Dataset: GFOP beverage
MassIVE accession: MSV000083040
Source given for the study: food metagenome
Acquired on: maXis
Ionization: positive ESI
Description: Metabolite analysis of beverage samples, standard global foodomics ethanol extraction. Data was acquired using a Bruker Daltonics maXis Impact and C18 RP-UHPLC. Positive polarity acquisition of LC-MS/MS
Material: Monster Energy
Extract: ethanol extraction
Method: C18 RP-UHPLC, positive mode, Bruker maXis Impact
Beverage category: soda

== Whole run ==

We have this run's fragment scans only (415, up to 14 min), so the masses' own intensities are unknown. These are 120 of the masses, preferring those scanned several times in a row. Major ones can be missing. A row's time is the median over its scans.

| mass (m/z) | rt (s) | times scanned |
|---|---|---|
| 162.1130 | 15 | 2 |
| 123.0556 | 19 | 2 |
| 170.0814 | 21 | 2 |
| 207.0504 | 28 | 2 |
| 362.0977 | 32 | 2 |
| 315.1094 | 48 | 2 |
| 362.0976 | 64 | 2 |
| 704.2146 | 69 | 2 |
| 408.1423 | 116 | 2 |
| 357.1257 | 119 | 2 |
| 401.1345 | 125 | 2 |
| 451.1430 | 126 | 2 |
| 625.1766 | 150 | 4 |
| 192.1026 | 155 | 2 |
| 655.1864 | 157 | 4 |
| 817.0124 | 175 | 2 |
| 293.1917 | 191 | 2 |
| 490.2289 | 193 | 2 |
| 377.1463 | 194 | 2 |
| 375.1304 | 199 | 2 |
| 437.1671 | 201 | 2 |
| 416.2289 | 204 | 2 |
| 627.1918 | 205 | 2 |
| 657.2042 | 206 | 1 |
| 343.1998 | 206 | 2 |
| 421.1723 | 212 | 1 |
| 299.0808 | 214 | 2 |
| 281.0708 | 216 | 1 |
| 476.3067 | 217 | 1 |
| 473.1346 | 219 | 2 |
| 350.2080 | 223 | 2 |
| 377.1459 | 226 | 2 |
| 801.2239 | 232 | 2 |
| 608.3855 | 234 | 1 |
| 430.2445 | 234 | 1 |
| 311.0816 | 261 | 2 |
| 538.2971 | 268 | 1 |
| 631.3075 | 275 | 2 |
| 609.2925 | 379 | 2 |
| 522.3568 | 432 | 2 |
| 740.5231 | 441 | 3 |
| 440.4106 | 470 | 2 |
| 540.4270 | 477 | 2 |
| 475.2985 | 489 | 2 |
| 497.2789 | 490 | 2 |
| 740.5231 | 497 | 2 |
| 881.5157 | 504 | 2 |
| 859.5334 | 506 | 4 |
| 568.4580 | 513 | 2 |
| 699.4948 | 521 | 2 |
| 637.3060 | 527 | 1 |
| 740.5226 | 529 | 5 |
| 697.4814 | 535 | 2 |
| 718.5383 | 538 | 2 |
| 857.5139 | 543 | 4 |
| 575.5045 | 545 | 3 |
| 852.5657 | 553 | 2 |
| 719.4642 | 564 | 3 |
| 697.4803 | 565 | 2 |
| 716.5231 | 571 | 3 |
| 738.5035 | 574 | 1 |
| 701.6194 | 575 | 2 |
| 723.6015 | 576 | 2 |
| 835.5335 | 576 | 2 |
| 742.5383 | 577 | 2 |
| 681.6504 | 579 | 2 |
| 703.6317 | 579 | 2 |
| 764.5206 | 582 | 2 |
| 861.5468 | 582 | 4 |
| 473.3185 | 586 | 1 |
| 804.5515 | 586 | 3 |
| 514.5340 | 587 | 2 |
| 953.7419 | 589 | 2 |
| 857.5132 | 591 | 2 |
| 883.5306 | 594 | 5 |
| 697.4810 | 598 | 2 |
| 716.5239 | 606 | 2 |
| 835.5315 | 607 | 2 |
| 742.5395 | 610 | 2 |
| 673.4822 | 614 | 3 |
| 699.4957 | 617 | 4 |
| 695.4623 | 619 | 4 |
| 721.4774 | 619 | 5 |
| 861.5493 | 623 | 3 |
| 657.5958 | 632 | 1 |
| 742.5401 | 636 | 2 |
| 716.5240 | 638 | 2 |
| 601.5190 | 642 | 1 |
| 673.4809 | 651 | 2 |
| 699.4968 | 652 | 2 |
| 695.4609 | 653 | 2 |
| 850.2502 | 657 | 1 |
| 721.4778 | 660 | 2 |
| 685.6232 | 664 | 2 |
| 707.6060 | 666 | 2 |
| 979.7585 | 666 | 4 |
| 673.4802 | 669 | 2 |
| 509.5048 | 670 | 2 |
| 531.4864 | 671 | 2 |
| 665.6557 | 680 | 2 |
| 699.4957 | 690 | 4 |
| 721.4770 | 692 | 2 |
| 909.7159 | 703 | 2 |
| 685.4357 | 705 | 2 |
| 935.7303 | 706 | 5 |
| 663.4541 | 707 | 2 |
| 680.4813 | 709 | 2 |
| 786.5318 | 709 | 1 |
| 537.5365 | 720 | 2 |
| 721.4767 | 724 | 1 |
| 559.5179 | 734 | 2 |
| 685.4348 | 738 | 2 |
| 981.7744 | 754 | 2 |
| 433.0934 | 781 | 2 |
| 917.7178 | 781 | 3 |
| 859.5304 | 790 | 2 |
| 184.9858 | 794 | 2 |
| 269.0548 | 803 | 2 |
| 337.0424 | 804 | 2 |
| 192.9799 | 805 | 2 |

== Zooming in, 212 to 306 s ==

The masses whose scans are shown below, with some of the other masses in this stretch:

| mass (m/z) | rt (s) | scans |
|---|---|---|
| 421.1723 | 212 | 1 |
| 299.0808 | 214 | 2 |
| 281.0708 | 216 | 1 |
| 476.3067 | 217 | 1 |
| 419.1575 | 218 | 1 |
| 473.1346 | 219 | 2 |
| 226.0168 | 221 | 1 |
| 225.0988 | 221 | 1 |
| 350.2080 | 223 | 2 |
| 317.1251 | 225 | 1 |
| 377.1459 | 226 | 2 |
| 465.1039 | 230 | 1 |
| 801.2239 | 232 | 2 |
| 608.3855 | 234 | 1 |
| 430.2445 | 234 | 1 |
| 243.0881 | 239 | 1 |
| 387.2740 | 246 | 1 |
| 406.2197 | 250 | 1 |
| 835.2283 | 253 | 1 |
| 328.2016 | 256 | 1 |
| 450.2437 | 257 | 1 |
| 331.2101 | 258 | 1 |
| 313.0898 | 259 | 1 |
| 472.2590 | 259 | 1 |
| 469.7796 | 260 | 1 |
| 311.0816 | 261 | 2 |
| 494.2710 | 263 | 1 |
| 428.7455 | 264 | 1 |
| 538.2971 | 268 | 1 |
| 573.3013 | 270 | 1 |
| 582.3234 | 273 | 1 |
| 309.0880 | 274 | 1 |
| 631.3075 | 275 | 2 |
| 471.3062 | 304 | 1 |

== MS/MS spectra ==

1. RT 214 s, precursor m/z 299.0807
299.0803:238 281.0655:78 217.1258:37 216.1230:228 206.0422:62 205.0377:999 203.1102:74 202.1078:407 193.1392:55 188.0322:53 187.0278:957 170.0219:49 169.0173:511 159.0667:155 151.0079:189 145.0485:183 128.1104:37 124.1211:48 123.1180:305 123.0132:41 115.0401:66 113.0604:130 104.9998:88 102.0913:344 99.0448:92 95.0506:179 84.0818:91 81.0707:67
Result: Fragments with one fitting formula: 159.0667 C8H7N4+, 113.0604 C6H9O2+, 102.0913 C5H12NO+, 99.0448 C5H7O2+. No formula scored well. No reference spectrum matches.

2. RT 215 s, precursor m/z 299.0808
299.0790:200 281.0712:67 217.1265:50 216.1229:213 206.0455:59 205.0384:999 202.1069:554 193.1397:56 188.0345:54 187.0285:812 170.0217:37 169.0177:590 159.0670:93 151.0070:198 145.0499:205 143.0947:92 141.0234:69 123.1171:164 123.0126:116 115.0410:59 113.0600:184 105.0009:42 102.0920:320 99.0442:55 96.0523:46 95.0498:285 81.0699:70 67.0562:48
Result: Fragments with one fitting formula: 159.0670 C8H7N4+, 145.0499 C6H9O4+, 123.1171 C9H15+, 113.0600 C6H9O2+, 102.0920 C5H12NO+, 99.0442 C5H7O2+, 95.0498 C6H7O+, 81.0699 C6H9+. No formula scored well. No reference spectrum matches.

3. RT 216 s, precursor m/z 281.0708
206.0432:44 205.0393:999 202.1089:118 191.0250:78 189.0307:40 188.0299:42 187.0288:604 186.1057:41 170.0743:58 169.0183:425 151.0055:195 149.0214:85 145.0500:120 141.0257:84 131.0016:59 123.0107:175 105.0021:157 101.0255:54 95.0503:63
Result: Reads as calcium adduct ion (CaC12H17O5+). Estimated probability 0.72.

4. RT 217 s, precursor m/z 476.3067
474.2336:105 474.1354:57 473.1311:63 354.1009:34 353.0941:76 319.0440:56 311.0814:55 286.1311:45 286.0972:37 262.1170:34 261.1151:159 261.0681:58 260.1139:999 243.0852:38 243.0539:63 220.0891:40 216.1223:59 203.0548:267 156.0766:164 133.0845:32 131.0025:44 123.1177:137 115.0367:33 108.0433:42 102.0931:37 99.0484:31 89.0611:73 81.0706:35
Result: Ion formula C20H46NO11+; adduct and structure open. This scan alone may not settle the call. Estimated probability 0.90.
Assigned peaks:
260.1139 C11H18NO6+
203.0548 C8H11O6+
123.1177 C9H15+

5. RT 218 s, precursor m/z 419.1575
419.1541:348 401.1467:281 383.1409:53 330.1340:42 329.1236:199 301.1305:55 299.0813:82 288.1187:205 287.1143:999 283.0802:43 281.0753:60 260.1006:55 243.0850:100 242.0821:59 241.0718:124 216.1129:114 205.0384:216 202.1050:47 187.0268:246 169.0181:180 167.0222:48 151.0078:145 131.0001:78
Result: Precursor loses H2O to 401.1467, C5H8O4 to 287.1143. No formula scored well. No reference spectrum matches.

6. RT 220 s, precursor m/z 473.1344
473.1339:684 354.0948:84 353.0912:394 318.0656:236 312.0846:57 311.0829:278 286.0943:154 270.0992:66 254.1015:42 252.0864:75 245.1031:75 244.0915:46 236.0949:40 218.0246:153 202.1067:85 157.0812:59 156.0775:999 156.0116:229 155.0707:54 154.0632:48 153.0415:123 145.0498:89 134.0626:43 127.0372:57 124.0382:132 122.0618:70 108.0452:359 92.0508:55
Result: C18H25N4O9S+; most likely C18H24N4O9S as [M+H]+. No structure assigned. Estimated probability 0.98. Likely class: Benzene and substituted derivatives.
Assigned peaks:
473.1339 C18H25N4O9S+ precursor
318.0656 C12H16NO7S+
311.0829 C14H17NO5S+•
244.0915 C13H14N3S+
156.0775 C6H10N3O2+
156.0116 C6H6NO2S+
155.0707 C8H11O3+
153.0415 C5H5N4O2+
145.0498 C6H9O4+
124.0382 C4H4N4O+•
108.0452 C6H6NO+
Chance of each structure for C18H24N4O9S [M+H]+:
COc1cc(NS(=O)(=O)c2ccc(NC3OC(CO)C(O)C(O)C3O)cc2)nc(OC)n1 (in silico) 0.18
something else 0.82

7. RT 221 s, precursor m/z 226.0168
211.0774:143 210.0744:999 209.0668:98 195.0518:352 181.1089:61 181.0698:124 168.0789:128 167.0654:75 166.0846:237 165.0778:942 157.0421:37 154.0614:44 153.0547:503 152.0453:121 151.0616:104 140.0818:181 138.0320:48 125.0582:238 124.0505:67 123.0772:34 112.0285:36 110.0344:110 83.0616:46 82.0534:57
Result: No formula scored well. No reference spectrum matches.

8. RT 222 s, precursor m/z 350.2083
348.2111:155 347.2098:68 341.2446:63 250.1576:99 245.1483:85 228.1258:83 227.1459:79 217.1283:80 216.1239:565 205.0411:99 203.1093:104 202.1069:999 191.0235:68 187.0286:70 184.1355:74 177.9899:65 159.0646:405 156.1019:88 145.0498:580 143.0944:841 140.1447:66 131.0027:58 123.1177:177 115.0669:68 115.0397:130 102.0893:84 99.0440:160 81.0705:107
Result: Fragments with one fitting formula: 156.1019 C8H14NO2+, 145.0498 C6H9O4+, 123.1177 C9H15+, 115.0397 C5H7O3+, 99.0440 C5H7O2+, 81.0705 C6H9+. No formula scored well. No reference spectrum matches.

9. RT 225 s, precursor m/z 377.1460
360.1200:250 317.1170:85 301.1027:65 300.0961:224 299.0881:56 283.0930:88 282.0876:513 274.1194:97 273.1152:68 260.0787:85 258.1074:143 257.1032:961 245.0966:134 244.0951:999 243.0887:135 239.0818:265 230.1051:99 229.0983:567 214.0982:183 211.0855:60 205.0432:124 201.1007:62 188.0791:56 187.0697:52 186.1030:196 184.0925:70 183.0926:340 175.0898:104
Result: [M+H]+ of C17H20N4O6, probably Riboflavin, Cc1cc2nc3c(=O)[nH]c(=O)nc-3n(CC(O)C(O)C(O)CO)c2cc1C. Estimated probability 0.77. Likely class: Pteridines and derivatives.
Assigned peaks:
360.1200 C17H18N3O6+
282.0876 C15H12N3O3+
274.1194 C14H16N3O3+
244.0951 C11H16O6+•
243.0887 C12H11N4O2+ (*n1c2nc(=O)[nH]c(=O)c-2nc2cc(C)c(C)cc21)
239.0818 C14H11N2O2+
229.0983 C13H13N2O2+
214.0982 C12H12N3O+
186.1030 C11H12N3+
184.0925 C4H14N3O5+
183.0926 C12H11N2+
Chance of each structure for C17H20N4O6 [M+H]+:
Riboflavin, Cc1cc2nc3c(=O)[nH]c(=O)nc-3n(CC(O)C(O)C(O)CO)c2cc1C 0.77
something else 0.23

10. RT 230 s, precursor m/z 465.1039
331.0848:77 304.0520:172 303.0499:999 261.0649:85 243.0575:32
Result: Tentatively Delphinidin 3-galactoside, OCC1OC(Oc2cc3c(O)cc(O)cc3[o+]c2-c2cc(O)c(O)c(O)c2)C(O)C(O)C1O or a related isomer (C21H21O12, [M]+). Estimated probability 0.52. Likely class: Flavonoids.
Assigned peaks:
303.0499 C15H11O7+
Chance of each structure:
Delphinidin 3-galactoside, OCC1OC(Oc2cc3c(O)cc(O)cc3[o+]c2-c2cc(O)c(O)c(O)c2)C(O)C(O)C1O as [M]+ 0.41
Isoquercitroside, O=c1c(OC2OC(C(O)CO)C(O)C2O)c(-c2ccc(O)c(O)c2)oc2cc(O)cc(O)c12 as [M+H]+ 0.08
Delphinidin 3-galactoside, [O-]c1c(O)cc(-c2[o+]c3cc(O)cc(O)c3cc2OC2OC(CO)C(O)C(O)C2O)cc1O as [M+H]+ 0.07
Hyperoside, O=c1c(OC2OC(CO)C(O)C(O)C2O)c(-c2ccc(O)c(O)c2)oc2cc(O)cc(O)c12 as [M+H]+ 0.05
something else 0.39

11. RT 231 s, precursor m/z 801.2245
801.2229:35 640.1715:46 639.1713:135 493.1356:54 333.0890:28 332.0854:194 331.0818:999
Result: C38H41O19+; most likely C38H41O19 as [M]+. No structure assigned. Estimated probability 0.77. Likely class: Flavonoids.
Assigned peaks:
801.2229 C38H41O19+ precursor
639.1713 C32H31O14+
493.1356 C23H25O12+
331.0818 C17H15O7+
Chance of each structure for C38H41O19 [M]+:
COc1cc(-c2[o+]c3cc(O)cc(OC4OC(CO)C(O)C(O)C4O)c3cc2OC2OC(COC(=O)C=Cc3ccc(O)cc3)C(O)C(O)C2O)cc(OC)c1O 0.17
COc1cc(-c2[o+]c3cc(O)cc(OC4OC(COC(=O)C=Cc5ccc(O)cc5)C(O)C(O)C4O)c3cc2OC2OC(CO)C(O)C(O)C2O)cc(OC)c1O 0.10
something else 0.73

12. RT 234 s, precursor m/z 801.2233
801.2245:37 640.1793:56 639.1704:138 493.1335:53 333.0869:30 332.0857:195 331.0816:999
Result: C38H41O19+; most likely C38H41O19 as [M]+. No structure assigned. Estimated probability 0.77. Likely class: Flavonoids.
Assigned peaks:
801.2245 C38H41O19+ precursor
639.1704 C32H31O14+
331.0816 C17H15O7+
Chance of each structure for C38H41O19 [M]+:
COc1cc(-c2[o+]c3cc(O)cc(OC4OC(CO)C(O)C(O)C4O)c3cc2OC2OC(COC(=O)C=Cc3ccc(O)cc3)C(O)C(O)C2O)cc(OC)c1O 0.17
COc1cc(-c2[o+]c3cc(O)cc(OC4OC(COC(=O)C=Cc5ccc(O)cc5)C(O)C(O)C4O)c3cc2OC2OC(CO)C(O)C(O)C2O)cc(OC)c1O 0.10
something else 0.73

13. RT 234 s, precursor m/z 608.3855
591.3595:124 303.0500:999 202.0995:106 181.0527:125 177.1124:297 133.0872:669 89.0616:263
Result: Tentative composition C26H58NO14+. Estimated probability 0.65.
Assigned peaks:
591.3595 C26H55O14+
202.0995 C13H14O2+•
181.0527 C12H7NO+•
177.1124 C8H17O4+
133.0872 C6H13O3+

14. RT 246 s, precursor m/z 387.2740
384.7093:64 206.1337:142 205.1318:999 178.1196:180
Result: Tentative composition C20H36N4NaO2+. Estimated probability 0.78.
Assigned peaks:
205.1318 C10H18N2NaO+

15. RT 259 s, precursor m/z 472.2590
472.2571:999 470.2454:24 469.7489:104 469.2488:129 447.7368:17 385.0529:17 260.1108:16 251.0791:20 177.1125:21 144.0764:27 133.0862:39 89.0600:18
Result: Fragments with one fitting formula: 133.0862 C6H13O3+, 89.0600 C4H9O2+. Often a marker: 133.0862 (polyethylene glycol unit); isomers are possible. No formula scored well. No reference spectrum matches.

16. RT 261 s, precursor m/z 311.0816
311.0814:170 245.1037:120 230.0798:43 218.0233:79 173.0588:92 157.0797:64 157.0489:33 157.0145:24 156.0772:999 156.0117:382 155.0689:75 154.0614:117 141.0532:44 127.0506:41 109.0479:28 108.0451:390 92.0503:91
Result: [M+H]+ of C12H14N4O4S, probably Sulfadimethoxine, COc1cc(NS(=O)(=O)c2ccc(N)cc2)nc(OC)n1. Estimated probability 0.79. Likely class: Benzene and substituted derivatives.
Assigned peaks:
311.0814 C12H15N4O4S+ precursor
245.1037 C12H13N4O2+
218.0233 C6H8N3O4S+ (*S(=O)(=O)Nc1cc(OC)nc(OC)n1)
156.0772 C6H10N3O2+ (*Nc1cc(OC)nc(OC)n1)
156.0117 C6H6NO2S+ (*S(=O)(=O)c1ccc(N)cc1)
154.0614 C6H8N3O2+ (*Nc1cc(OC)nc(OC)n1)
127.0506 C5H7N2O2+
108.0451 C6H6NO+
92.0503 C6H6N+ (*c1ccc(N)cc1)
Chance of each structure for C12H14N4O4S [M+H]+:
Sulfadimethoxine, COc1cc(NS(=O)(=O)c2ccc(N)cc2)nc(OC)n1 0.79
sulphamoprine, COc1cc(OC)nc(NS(=O)(=O)c2ccc(N)cc2)n1 0.09
Sulfadoxine, COc1ncnc(NS(=O)(=O)c2ccc(N)cc2)c1OC 0.05
something else 0.07

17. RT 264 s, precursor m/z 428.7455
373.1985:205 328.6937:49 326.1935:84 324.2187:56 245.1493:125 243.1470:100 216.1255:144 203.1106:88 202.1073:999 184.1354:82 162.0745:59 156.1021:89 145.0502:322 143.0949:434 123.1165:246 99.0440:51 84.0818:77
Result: Fragments with one fitting formula: 156.1021 C8H14NO2+, 145.0502 C6H9O4+, 99.0440 C5H7O2+. No formula scored well. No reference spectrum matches.

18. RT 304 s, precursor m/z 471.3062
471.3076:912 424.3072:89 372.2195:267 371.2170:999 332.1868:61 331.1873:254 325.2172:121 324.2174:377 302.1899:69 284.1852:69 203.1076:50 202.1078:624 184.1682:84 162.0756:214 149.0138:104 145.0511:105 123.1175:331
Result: Tentative composition C24H43N2O7+. Estimated probability 0.78.
Assigned peaks:
471.3076 C24H43N2O7+ precursor
331.1873 C15H27N2O6+
325.2172 C22H29O2+
324.2174 C18H30NO4+
203.1076 C13H15O2+
202.1078 C9H16NO4+
162.0756 C6H12NO4+
123.1175 C9H15+

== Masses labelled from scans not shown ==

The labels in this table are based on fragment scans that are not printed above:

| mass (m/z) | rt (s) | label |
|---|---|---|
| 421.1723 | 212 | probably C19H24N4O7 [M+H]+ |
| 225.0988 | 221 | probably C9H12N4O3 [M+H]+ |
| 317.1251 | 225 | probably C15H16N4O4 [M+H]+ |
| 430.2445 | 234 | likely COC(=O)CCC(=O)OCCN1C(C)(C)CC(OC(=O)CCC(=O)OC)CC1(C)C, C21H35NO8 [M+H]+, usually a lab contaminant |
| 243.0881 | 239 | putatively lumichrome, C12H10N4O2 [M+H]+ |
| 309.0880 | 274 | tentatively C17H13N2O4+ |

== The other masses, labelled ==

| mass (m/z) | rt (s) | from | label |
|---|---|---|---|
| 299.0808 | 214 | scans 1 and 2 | not assigned |
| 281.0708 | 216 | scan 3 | probably a calcium adduct ion |
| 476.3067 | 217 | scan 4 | probably C20H46NO11+ |
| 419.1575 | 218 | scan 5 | not assigned |
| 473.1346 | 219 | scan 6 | probably C18H24N4O9S [M+H]+ |
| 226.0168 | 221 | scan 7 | not assigned |
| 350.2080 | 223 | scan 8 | not assigned |
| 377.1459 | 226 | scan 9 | likely Riboflavin, C17H20N4O6 [M+H]+ |
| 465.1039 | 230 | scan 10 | tentatively Delphinidin 3-galactoside or an isomer, C21H21O12 [M]+ |
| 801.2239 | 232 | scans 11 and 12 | probably C38H41O19 [M]+ |
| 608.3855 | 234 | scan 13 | tentatively C26H58NO14+ |
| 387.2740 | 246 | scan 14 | tentatively C20H36N4NaO2+ |
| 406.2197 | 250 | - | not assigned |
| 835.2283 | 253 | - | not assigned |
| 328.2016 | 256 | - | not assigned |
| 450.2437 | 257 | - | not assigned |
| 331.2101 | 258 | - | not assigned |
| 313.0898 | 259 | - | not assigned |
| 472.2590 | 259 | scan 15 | not assigned |
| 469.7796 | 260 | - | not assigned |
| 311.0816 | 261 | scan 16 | likely Sulfadimethoxine, C12H14N4O4S [M+H]+, often an added standard |
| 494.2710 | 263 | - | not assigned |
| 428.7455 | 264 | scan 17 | not assigned |
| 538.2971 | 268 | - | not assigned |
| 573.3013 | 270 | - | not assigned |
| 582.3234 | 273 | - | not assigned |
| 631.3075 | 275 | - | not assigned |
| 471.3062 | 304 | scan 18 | tentatively C24H43N2O7+ |